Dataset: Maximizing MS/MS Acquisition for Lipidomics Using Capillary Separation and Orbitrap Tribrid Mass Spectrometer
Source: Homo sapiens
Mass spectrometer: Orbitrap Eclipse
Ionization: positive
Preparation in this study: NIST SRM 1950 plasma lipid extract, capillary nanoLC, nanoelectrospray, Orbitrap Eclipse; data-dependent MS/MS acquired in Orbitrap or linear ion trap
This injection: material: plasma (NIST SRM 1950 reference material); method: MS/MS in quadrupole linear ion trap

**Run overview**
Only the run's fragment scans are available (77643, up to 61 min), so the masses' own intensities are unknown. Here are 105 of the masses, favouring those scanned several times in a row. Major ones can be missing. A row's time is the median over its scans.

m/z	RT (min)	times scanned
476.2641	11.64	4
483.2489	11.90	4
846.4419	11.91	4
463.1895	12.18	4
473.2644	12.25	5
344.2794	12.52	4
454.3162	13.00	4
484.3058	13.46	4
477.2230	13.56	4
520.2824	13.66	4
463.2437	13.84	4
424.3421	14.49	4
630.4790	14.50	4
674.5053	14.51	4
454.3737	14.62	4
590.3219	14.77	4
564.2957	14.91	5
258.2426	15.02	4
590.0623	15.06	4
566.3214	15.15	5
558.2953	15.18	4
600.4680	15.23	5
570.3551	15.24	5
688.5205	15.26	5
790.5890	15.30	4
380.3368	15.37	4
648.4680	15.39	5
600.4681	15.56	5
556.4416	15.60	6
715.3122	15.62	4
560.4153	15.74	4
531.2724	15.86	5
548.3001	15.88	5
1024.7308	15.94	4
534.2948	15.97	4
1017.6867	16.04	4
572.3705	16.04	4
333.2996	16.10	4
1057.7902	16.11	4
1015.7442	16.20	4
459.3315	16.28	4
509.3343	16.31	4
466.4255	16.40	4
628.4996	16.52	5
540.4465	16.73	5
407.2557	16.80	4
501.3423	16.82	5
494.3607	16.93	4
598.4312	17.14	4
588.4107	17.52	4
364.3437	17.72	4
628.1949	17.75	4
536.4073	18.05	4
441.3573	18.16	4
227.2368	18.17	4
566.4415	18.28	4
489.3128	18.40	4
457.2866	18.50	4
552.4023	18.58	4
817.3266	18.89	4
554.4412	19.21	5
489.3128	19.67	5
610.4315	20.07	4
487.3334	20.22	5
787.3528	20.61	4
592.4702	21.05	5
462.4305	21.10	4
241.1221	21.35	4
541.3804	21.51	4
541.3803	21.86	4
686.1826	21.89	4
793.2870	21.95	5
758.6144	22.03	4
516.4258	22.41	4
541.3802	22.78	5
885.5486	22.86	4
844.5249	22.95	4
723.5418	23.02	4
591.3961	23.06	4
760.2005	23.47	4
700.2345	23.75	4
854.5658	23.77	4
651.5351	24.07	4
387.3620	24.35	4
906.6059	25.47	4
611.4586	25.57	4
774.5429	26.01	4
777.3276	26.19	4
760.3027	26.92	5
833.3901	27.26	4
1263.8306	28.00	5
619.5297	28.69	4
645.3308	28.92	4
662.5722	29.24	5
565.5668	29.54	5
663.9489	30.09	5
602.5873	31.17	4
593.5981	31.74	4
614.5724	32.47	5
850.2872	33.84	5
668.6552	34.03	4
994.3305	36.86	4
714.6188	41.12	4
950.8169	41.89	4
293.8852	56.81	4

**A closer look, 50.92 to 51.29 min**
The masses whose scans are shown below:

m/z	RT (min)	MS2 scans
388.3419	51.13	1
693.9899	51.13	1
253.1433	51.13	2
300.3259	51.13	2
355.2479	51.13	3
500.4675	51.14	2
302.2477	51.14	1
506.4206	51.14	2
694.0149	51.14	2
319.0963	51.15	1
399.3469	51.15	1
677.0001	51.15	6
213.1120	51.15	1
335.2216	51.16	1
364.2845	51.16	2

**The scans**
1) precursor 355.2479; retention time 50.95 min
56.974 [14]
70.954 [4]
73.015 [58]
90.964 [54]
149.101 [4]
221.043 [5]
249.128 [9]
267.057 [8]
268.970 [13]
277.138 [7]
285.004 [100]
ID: Likely siloxane background ion. A better scan would help confirm this. Confidence 0.93.

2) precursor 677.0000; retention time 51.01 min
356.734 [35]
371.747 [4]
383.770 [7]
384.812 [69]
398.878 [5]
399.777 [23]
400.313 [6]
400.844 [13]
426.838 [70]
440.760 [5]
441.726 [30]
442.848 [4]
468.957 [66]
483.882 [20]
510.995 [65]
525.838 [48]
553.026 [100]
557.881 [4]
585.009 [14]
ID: Likely inorganic or metal-containing ion. Confidence 0.65.

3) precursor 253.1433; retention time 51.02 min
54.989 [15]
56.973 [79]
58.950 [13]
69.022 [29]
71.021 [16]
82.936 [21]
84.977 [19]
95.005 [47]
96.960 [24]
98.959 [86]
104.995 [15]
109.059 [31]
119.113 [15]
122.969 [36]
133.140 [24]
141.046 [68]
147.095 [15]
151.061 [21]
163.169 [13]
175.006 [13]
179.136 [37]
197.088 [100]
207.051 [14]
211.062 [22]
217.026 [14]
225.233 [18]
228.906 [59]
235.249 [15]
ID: Formula: undetermined. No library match.

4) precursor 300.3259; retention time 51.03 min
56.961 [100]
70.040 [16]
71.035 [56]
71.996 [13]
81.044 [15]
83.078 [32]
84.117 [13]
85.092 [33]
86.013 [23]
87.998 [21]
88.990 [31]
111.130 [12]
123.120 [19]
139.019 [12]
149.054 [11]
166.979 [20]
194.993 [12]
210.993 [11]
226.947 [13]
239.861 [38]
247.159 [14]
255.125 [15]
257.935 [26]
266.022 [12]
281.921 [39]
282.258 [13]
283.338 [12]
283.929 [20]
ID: Formula: undetermined. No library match.

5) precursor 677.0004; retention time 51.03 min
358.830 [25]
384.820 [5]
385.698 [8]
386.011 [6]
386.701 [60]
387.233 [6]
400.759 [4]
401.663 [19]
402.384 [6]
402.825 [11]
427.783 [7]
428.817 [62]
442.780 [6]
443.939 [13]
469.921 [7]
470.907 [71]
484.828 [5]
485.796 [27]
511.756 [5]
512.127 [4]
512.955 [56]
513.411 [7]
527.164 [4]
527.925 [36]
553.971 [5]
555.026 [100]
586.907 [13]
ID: Likely inorganic or metal-containing ion. Confidence 0.65.

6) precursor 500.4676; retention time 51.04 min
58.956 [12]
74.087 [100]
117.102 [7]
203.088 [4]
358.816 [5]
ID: Ion formula probably C30H62NO4+. A better scan would help confirm this. Much of the strong signal is not assigned to this ion.

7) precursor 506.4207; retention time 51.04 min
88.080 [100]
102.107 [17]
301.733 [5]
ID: Ion formula probably C31H56NO4+. Much of the strong signal is not assigned to this ion.

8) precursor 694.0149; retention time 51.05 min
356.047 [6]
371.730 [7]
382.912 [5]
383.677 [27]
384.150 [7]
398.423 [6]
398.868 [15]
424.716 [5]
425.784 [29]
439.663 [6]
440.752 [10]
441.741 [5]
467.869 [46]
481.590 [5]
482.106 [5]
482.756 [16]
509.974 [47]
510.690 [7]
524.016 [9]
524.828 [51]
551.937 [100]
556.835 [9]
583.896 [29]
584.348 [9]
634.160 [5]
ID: Likely inorganic or metal-containing ion. Confidence 0.65.

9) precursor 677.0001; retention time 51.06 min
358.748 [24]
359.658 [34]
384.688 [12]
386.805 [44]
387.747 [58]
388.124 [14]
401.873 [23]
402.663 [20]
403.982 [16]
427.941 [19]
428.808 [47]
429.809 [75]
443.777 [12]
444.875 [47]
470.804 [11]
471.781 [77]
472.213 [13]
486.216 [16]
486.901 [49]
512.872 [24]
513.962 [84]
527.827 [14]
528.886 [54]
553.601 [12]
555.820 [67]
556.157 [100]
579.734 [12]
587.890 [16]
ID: Likely inorganic or metal-containing ion. Confidence 0.65.

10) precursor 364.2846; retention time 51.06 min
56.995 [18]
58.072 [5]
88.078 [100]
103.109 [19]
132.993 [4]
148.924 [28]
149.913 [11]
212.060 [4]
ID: Ion formula probably C22H38NO3+. Much of the strong signal is not assigned to this ion.

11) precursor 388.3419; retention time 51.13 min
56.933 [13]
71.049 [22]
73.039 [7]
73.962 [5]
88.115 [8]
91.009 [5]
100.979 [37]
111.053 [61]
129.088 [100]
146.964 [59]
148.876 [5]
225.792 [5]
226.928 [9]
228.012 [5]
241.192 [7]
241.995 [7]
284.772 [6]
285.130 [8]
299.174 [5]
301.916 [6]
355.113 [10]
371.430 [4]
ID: Formula: undetermined. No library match.

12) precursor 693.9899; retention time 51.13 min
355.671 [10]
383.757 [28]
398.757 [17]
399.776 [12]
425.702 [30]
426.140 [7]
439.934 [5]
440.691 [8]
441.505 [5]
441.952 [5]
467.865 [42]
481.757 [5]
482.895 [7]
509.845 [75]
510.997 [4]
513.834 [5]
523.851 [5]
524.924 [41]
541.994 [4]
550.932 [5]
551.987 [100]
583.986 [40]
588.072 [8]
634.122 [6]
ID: Likely inorganic or metal-containing ion. Confidence 0.65.

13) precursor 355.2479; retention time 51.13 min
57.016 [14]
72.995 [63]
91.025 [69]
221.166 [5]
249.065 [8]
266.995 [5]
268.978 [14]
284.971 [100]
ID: Likely siloxane background ion. A better scan would help confirm this. Confidence 0.93.

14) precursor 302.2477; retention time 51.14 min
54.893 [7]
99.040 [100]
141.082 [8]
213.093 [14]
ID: Ion formula probably C20H32NO+. Much of the strong signal is not assigned to this ion.

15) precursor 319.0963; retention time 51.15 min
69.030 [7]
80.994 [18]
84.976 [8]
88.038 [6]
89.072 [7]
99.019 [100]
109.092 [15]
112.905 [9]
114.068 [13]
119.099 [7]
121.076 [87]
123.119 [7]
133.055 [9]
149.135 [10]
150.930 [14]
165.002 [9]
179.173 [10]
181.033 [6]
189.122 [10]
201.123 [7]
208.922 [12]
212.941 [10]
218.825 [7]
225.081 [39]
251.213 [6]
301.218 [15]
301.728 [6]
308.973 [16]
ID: Formula: undetermined. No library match.

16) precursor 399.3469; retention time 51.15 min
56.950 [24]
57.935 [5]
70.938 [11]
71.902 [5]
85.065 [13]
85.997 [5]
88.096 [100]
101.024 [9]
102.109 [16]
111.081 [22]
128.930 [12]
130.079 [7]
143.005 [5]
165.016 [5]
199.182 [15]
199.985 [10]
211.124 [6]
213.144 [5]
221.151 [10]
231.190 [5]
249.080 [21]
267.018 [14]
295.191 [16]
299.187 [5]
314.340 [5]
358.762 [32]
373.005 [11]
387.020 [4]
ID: Ion formula probably C24H47O4+. Much of the strong signal is not assigned to this ion.

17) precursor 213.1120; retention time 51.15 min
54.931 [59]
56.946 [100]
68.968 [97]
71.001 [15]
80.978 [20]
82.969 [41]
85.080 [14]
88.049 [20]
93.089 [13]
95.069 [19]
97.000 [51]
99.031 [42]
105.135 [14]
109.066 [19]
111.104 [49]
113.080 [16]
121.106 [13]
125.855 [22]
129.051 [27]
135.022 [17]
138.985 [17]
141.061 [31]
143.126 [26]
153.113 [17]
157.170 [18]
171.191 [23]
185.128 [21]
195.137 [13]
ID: Formula: undetermined. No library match.

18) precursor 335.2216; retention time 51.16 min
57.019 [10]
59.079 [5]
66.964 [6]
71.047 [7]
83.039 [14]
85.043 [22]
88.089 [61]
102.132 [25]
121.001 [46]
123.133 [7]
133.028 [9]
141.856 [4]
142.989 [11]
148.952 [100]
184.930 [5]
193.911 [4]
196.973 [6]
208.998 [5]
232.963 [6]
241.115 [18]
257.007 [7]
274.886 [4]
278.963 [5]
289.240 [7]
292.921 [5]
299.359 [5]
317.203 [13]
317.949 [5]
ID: Ion formula probably C20H31O4+.

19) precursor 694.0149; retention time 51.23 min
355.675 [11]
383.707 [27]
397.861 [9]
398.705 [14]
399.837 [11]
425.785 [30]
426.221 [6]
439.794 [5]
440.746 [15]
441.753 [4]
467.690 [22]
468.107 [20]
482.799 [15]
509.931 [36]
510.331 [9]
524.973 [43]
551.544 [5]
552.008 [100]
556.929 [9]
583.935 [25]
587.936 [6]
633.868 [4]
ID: Likely inorganic or metal-containing ion. Confidence 0.65.

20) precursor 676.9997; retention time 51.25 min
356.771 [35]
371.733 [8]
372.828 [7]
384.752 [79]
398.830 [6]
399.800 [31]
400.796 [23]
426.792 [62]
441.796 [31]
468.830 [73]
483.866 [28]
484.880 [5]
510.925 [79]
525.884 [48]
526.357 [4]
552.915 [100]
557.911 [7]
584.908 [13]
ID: Likely inorganic or metal-containing ion. Confidence 0.65.

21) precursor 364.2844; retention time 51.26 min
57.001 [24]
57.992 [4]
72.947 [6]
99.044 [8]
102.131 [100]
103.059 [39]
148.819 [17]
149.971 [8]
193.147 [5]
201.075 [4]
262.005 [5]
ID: Ion formula probably C22H38NO3+. A better scan would help confirm this. Much of the strong signal is not assigned to this ion.

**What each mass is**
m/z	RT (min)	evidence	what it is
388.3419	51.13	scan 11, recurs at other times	no label (perhaps background, or a peak's tail)
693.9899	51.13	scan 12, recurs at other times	probably an inorganic or metal-containing ion (perhaps background, or a peak's tail)
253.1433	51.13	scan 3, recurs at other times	no label (perhaps background, or a peak's tail)
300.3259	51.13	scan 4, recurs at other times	no label (perhaps background, or a peak's tail)
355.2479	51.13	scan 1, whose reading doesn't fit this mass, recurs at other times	no label (perhaps background, or a peak's tail)
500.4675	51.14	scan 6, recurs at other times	tentatively C30H62NO4+ (the spectrum may be mixed) (perhaps background, or a peak's tail)
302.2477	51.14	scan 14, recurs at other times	tentatively C20H32NO+ (the spectrum may be mixed) (perhaps background, or a peak's tail)
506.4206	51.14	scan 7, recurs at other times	tentatively C31H56NO4+ (the spectrum may be mixed) (perhaps background, or a peak's tail)
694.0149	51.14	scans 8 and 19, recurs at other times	probably an inorganic or metal-containing ion (perhaps background, or a peak's tail)
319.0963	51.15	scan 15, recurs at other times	no label (perhaps background, or a peak's tail)
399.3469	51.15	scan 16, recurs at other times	tentatively C24H47O4+ (the spectrum may be mixed) (perhaps background, or a peak's tail)
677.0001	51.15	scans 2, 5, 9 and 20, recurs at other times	probably an inorganic or metal-containing ion (perhaps background, or a peak's tail)
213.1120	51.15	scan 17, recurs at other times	no label (perhaps background, or a peak's tail)
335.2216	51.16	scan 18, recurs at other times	tentatively C20H31O4+ (perhaps background, or a peak's tail)
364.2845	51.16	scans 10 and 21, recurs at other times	tentatively C22H38NO3+ (the spectrum may be mixed) (perhaps background, or a peak's tail)